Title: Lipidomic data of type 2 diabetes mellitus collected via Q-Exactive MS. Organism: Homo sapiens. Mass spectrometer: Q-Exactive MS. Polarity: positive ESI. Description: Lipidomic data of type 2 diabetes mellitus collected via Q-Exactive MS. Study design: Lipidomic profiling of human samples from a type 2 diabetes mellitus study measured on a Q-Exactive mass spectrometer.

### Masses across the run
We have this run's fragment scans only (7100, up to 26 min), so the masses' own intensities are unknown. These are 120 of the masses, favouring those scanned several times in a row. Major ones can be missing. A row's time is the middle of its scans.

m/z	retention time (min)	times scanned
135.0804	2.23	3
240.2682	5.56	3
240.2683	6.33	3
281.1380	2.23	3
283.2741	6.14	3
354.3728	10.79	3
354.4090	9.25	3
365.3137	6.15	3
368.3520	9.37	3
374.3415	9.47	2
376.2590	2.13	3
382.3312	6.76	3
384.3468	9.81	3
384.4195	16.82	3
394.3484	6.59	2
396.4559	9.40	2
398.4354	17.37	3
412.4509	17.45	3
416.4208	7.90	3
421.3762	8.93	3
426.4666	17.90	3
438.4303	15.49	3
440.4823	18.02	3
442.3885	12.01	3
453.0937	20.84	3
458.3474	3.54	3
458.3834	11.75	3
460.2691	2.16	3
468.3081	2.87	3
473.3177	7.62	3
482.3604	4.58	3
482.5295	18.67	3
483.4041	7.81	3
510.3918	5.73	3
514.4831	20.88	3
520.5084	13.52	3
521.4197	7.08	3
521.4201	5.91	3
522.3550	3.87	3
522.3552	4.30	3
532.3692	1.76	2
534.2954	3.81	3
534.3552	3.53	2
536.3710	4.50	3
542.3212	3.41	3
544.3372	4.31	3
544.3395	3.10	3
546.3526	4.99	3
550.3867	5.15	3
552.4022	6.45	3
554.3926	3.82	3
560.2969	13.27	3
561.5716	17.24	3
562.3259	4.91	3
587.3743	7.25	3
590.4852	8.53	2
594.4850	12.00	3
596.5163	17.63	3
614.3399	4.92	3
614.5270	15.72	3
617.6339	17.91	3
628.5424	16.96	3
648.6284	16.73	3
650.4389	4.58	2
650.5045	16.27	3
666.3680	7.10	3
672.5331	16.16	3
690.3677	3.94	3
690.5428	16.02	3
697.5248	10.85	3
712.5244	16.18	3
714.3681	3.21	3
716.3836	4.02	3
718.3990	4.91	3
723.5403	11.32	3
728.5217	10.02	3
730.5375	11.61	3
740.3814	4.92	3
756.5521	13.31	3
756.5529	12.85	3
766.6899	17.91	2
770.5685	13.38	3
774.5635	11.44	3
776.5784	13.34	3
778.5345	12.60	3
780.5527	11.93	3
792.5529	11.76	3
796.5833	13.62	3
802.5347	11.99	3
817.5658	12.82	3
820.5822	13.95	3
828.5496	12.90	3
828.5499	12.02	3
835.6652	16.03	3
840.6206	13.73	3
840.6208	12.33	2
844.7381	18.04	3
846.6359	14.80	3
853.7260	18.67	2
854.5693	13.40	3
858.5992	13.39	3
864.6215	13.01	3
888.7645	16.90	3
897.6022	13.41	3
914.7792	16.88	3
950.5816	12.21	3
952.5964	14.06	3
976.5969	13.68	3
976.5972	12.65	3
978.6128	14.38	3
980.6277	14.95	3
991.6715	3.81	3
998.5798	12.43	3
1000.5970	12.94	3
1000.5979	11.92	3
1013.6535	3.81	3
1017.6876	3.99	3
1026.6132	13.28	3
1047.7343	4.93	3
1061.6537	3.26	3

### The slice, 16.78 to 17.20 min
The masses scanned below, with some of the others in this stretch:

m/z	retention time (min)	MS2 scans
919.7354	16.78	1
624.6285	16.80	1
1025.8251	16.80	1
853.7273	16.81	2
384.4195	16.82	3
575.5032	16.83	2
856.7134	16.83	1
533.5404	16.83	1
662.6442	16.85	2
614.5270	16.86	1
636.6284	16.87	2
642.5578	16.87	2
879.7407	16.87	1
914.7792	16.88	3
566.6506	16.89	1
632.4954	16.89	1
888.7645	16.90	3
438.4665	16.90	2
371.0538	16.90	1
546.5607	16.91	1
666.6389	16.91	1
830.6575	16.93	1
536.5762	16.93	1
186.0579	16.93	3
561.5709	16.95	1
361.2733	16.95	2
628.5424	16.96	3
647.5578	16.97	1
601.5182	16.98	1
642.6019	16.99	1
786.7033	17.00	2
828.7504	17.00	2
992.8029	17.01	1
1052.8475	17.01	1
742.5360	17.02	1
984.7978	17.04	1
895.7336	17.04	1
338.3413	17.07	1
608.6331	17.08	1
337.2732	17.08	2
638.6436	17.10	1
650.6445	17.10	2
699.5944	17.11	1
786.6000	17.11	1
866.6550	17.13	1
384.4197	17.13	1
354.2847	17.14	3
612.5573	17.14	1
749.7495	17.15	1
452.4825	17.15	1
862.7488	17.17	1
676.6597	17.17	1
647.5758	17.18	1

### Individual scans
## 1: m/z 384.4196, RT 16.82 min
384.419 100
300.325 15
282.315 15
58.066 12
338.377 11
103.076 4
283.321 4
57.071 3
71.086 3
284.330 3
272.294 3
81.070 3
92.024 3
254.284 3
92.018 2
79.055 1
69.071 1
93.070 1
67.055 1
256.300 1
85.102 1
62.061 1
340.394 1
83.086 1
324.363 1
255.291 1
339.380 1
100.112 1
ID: The ion is C25H54NO+.

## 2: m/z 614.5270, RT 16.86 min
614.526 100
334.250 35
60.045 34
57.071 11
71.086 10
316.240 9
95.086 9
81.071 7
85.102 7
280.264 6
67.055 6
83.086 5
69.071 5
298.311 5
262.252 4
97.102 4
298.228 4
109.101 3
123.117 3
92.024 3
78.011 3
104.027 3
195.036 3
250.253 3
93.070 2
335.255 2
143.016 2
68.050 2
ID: By mass alone: 123.117 C9H15+, 109.101 C8H13+, 97.102 C7H13+, 95.086 C7H11+, 93.070 C7H9+, 85.102 C6H13+, 83.086 C6H11+, 81.071 C6H9+, 71.086 C5H11+, 69.071 C5H9+, 68.050 C4H6N+, 67.055 C5H7+.

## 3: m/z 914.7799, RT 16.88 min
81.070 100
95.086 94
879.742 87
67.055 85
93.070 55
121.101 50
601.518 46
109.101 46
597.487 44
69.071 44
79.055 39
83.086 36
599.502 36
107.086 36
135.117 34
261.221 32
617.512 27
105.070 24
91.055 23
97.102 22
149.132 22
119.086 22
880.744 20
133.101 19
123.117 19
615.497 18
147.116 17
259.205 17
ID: Best ion formula, uncertain: C57H104NO7+.
Peak formulas, by exact mass: 149.132 C11H17+; 147.116 C11H15+; 135.117 C10H15+; 133.101 C10H13+; 123.117 C9H15+; 121.101 C9H13+; 119.086 C9H11+; 109.101 C8H13+; 107.086 C8H11+; 105.070 C8H9+; 97.102 C7H13+; 95.086 C7H11+; 93.070 C7H9+; 91.055 C7H7+; 83.086 C6H11+; 81.070 C6H9+; 79.055 C6H7+; 69.071 C5H9+; 67.055 C5H7+

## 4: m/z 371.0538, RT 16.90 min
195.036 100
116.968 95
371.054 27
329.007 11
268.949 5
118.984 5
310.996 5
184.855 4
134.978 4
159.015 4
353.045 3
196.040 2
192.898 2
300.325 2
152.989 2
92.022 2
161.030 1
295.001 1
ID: Reads as metal adduct ion.

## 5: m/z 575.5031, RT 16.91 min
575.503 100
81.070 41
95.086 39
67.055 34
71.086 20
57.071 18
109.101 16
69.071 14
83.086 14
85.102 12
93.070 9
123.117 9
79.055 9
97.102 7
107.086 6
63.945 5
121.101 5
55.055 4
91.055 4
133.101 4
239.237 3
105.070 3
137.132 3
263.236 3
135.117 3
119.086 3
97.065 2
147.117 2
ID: The ion is C37H67O4+. Likely class: Glycerolipids.
Peak formulas, by exact mass: 575.503 C37H67O4+ precursor; 239.237 C16H31O+; 147.117 C11H15+; 137.132 C10H17+; 135.117 C10H15+; 133.101 C10H13+; 123.117 C9H15+; 121.101 C9H13+; 119.086 C9H11+; 109.101 C8H13+; 107.086 C8H11+; 105.070 C8H9+; 97.102 C7H13+; 97.065 C6H9O+; 95.086 C7H11+; 93.070 C7H9+; 91.055 C7H7+; 85.102 C6H13+; 83.086 C6H11+; 81.070 C6H9+; 79.055 C6H7+; 71.086 C5H11+; 69.071 C5H9+; 67.055 C5H7+; 57.071 C4H9+; 55.055 C4H7+

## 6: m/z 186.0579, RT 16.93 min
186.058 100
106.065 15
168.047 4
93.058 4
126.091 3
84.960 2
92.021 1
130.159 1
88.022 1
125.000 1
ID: Best ion formula, uncertain: C8H12NO2S+.
Peak formulas, by exact mass: 186.058 C8H12NO2S+ precursor; 168.047 C8H10NOS+ (loss of H2O); 126.091 C7H12NO+ (loss of COS); 106.065 C7H8N+ (loss of CH4O2S); 93.058 C6H7N+•; 88.022 C3H6NS+ (loss of C5H6O2)

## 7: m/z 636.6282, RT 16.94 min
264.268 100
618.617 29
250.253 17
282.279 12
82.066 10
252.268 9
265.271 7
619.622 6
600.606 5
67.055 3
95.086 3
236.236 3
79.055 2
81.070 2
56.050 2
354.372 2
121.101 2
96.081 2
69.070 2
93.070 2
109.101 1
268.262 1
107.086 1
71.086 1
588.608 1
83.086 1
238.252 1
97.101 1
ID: The fragments point to ceramide: Cer 18:1;O2/23:0, C41H81NO3, [M+H]+.
Peak formulas, by exact mass: 82.066 C5H8N+

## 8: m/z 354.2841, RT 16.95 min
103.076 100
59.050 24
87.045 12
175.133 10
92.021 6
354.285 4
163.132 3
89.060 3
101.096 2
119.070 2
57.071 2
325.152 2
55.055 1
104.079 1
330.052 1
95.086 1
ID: C17H40NO6+; most likely C17H36O6 as [M+NH4]+. No structure assigned. Likely class: Organooxygen compounds.
Structure candidates for C17H36O6 [M+NH4]+, most likely first: CCCCOCCOCCOCOCCOCCOCCCC (0.42); none of these (0.58)
Peak formulas, by exact mass: 354.285 C17H40NO6+ precursor; 175.133 C9H19O3+; 103.076 C5H11O2+; 87.045 C4H7O2+; 59.050 C3H7O+

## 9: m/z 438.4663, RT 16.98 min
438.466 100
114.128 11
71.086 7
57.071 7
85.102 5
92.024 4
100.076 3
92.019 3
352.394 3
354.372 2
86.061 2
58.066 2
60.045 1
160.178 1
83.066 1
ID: Level 4: C29H59NO | [M+H]+.
Peak formulas, by exact mass: 438.466 C29H60NO+ precursor; 352.394 C24H50N+ (loss of C5H10O); 114.128 C7H16N+; 100.076 C5H10NO+; 86.061 C4H8NO+; 85.102 C6H13+; 71.086 C5H11+; 60.045 C2H6NO+; 58.066 C3H8N+; 57.071 C4H9+

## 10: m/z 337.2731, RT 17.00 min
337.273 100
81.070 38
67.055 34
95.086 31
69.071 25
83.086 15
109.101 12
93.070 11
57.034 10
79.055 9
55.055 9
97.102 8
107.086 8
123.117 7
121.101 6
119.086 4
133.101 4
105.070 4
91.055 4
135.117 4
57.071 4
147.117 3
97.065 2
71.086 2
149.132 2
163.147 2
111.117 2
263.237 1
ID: Lipid MG 18:2 (C21H38O4, [M+H-H2O]+); chains and positions are not fixed.
Peak formulas, by exact mass: 337.273 C21H37O3+ precursor; 149.132 C11H17+ (loss of C10H20O3); 147.117 C11H15+ (loss of C10H22O3); 135.117 C10H15+; 133.101 C10H13+; 123.117 C9H15+; 121.101 C9H13+; 119.086 C9H11+; 111.117 C8H15+; 109.101 C8H13+; 107.086 C8H11+; 105.070 C8H9+; 97.102 C7H13+; 97.065 C6H9O+; 95.086 C7H11+; 93.070 C7H9+; 91.055 C7H7+; 83.086 C6H11+; 81.070 C6H9+; 79.055 C6H7+; 71.086 C5H11+; 69.071 C5H9+; 67.055 C5H7+; 57.071 C4H9+; 57.034 C3H5O+; 55.055 C4H7+

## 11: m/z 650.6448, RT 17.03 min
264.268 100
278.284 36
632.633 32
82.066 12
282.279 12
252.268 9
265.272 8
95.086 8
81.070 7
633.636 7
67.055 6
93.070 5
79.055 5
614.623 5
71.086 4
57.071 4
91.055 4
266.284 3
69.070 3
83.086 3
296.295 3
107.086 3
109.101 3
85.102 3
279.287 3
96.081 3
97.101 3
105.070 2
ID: Lipid: Cer 42:1;O2 (C42H83NO3, [M+H]+).
Peak formulas, by exact mass: 614.623 C42H80NO+ (loss of 2 H2O); 95.086 C7H11+; 93.070 C7H9+; 82.066 C5H8N+; 81.070 C6H9+; 79.055 C6H7+; 71.086 C5H11+; 67.055 C5H7+; 57.071 C4H9+

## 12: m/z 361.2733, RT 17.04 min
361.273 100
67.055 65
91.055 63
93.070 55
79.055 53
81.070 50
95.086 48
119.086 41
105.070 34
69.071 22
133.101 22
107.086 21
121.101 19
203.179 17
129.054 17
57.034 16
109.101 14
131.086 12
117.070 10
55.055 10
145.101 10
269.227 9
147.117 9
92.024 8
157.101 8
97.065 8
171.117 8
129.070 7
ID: The ion is C23H37O3+.
Peak formulas, by exact mass: 361.273 C23H37O3+ precursor; 269.227 C20H29+ (loss of C3H8O3); 203.179 C15H23+ (loss of C8H14O3); 171.117 C13H15+ (loss of C10H22O3); 157.101 C12H13+; 147.117 C11H15+; 145.101 C11H13+; 133.101 C10H13+; 131.086 C10H11+; 129.070 C10H9+; 129.054 C6H9O3+; 121.101 C9H13+; 119.086 C9H11+; 117.070 C9H9+; 109.101 C8H13+; 107.086 C8H11+; 105.070 C8H9+; 97.065 C6H9O+; 95.086 C7H11+; 93.070 C7H9+; 91.055 C7H7+; 81.070 C6H9+; 79.055 C6H7+; 69.071 C5H9+; 67.055 C5H7+; 57.034 C3H5O+; 55.055 C4H7+

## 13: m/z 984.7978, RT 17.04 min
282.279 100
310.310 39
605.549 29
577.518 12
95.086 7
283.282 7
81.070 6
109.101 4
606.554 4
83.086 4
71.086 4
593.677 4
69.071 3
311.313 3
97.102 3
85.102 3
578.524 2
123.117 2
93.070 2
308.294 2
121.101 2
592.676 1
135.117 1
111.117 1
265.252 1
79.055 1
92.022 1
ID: Best ion formula, uncertain: C57H111NO9P+.

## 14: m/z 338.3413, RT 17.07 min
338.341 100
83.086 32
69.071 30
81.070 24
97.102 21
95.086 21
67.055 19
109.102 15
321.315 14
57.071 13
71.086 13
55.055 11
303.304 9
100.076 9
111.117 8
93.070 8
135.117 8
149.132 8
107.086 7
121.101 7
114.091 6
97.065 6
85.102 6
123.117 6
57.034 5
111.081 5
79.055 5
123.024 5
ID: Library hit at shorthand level: FA 22:1 amide | C22H43NO | [M+H]+. Double-bond position and branching are not determined. Belongs to fatty acid amide.
Peak formulas, by exact mass: 338.341 C22H44NO+ precursor; 321.315 C22H41O+ (loss of NH3); 149.132 C11H17+; 135.117 C10H15+; 123.117 C9H15+; 121.101 C9H13+; 114.091 C6H12NO+; 111.117 C8H15+; 111.081 C7H11O+; 109.102 C8H13+; 107.086 C8H11+; 100.076 C5H10NO+; 97.102 C7H13+; 97.065 C6H9O+; 95.086 C7H11+; 93.070 C7H9+; 85.102 C6H13+; 83.086 C6H11+; 81.070 C6H9+; 79.055 C6H7+; 71.086 C5H11+; 69.071 C5H9+; 67.055 C5H7+; 57.071 C4H9+; 55.055 C4H7+

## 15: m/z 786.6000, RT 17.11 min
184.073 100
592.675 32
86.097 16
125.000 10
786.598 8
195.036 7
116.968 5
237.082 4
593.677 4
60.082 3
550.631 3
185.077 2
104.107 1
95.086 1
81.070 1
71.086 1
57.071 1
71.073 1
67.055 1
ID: Fragments are those of a phosphatidylcholine. Mass fits PC 36:2, C44H84NO8P, as [M+H]+.
Peak formulas, by exact mass: 786.598 C44H85NO8P+ precursor; 184.073 C5H15NO4P+; 125.000 C2H6O4P+; 86.097 C5H12N+

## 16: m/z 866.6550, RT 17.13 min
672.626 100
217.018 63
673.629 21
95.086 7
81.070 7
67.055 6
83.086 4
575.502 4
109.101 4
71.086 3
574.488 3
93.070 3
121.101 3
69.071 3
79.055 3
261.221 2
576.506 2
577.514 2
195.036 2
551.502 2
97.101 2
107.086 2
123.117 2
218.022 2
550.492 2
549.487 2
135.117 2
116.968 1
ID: By mass alone: 95.086 C7H11+, 81.070 C6H9+, 67.055 C5H7+.

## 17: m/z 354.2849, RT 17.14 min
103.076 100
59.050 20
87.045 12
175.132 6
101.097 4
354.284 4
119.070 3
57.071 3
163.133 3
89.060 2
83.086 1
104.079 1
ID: C17H40NO6+; most likely C17H36O6 as [M+NH4]+. No structure assigned. Likely class: Organooxygen compounds.
Structure candidates for C17H36O6 [M+NH4]+, most likely first: CCCCOCCOCCOCOCCOCCOCCCC (0.42); none of these (0.58)
Peak formulas, by exact mass: 354.284 C17H40NO6+ precursor; 175.132 C9H19O3+; 103.076 C5H11O2+; 87.045 C4H7O2+; 59.050 C3H7O+

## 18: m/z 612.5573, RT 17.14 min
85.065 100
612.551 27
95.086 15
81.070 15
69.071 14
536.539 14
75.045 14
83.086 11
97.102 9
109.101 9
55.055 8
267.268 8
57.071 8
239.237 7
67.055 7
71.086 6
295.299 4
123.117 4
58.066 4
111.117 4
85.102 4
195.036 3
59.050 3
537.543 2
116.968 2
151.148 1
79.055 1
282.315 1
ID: Best ion formula, uncertain: C37H74NO5+.
Peak formulas, by exact mass: 612.551 C37H74NO5+ precursor; 267.268 C18H35O+; 239.237 C16H31O+; 109.101 C8H13+; 97.102 C7H13+; 95.086 C7H11+; 85.065 C5H9O+; 83.086 C6H11+; 81.070 C6H9+; 75.045 C3H7O2+; 71.086 C5H11+; 69.071 C5H9+; 67.055 C5H7+; 57.071 C4H9+; 55.055 C4H7+

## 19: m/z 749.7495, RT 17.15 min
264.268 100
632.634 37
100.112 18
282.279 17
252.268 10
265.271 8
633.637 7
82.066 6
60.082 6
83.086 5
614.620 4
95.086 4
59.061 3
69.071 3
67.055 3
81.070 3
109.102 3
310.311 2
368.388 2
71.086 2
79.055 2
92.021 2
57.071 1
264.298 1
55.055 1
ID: Best ion formula, uncertain: C48H97N2O3+.

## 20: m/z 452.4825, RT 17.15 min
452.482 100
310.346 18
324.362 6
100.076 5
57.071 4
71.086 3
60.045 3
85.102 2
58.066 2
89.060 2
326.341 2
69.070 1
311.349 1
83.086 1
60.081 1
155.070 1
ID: Best ion formula, uncertain: C30H62NO+.

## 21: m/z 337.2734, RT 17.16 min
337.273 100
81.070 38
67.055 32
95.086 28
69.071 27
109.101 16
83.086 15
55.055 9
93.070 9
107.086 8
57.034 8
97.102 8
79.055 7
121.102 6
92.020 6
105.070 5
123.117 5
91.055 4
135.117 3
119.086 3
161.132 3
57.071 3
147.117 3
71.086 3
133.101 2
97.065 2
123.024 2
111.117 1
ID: Lipid MG 18:2 (C21H38O4, [M+H-H2O]+); chains and positions are not fixed.
Peak formulas, by exact mass: 337.273 C21H37O3+ precursor; 161.132 C12H17+ (loss of C9H20O3); 147.117 C11H15+ (loss of C10H22O3); 135.117 C10H15+; 133.101 C10H13+; 123.117 C9H15+; 121.102 C9H13+; 119.086 C9H11+; 109.101 C8H13+; 107.086 C8H11+; 105.070 C8H9+; 97.102 C7H13+; 97.065 C6H9O+; 95.086 C7H11+; 93.070 C7H9+; 91.055 C7H7+; 83.086 C6H11+; 81.070 C6H9+; 79.055 C6H7+; 71.086 C5H11+; 69.071 C5H9+; 67.055 C5H7+; 57.071 C4H9+; 57.034 C3H5O+; 55.055 C4H7+

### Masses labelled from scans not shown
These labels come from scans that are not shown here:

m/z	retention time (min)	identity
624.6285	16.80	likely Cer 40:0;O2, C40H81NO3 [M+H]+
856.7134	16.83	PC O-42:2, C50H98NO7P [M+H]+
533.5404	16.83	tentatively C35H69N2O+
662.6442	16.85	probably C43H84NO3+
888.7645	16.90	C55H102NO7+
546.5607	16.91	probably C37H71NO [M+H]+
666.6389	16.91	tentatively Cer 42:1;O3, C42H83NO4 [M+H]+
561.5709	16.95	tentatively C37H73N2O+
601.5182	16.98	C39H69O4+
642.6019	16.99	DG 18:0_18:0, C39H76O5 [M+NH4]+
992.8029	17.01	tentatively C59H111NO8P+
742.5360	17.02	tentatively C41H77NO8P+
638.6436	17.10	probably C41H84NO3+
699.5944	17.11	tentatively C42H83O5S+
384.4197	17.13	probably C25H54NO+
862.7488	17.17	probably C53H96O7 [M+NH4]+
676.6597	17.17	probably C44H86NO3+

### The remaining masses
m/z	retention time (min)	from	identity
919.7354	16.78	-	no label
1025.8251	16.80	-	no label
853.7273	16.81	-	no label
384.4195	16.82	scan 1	probably C25H54NO+
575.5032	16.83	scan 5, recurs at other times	C37H67O4+ (perhaps background, or a peak's tail)
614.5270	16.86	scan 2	no label
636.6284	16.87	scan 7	Cer 18:1;O2/23:0, C41H81NO3 [M+H]+
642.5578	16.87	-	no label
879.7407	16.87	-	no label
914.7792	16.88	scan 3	tentatively C57H104NO7+
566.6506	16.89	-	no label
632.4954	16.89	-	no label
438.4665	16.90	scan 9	probably C29H59NO [M+H]+
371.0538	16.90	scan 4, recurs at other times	probably a metal adduct ion (perhaps background, or a peak's tail)
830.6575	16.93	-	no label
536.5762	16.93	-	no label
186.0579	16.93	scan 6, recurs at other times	tentatively C8H12NO2S+ (perhaps background, or a peak's tail)
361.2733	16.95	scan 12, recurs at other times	C23H37O3+ (perhaps background, or a peak's tail)
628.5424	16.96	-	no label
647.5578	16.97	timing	probably [M+Na]+ of the molecule that gives 642.6019 (DG 18:0_18:0)
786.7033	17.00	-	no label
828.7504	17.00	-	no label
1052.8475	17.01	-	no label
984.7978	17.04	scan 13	tentatively C57H111NO9P+
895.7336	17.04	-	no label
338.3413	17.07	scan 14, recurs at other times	putatively FA 22:1 amide, C22H43NO [M+H]+, usually a lab contaminant (perhaps background, or a peak's tail)
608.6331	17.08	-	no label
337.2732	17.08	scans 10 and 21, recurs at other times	MG 18:2, C21H38O4 [M+H-H2O]+ (perhaps background, or a peak's tail)
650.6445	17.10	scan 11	Cer 42:1;O2, C42H83NO3 [M+H]+
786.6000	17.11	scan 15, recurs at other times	PC 36:2, C44H84NO8P [M+H]+ (perhaps background, or a peak's tail)
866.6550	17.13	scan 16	no label
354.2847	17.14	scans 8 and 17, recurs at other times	probably C17H36O6 [M+NH4]+ (perhaps background, or a peak's tail)
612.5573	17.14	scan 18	tentatively C37H74NO5+
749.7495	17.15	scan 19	tentatively C48H97N2O3+
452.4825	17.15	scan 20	tentatively C30H62NO+
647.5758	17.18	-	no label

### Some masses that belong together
- At 16.99 min, 2 masses probably come from one molecule, DG 18:0_18:0 (C39H76O5): 642.6019 [M+NH4]+ and 647.5578 [M+Na]+.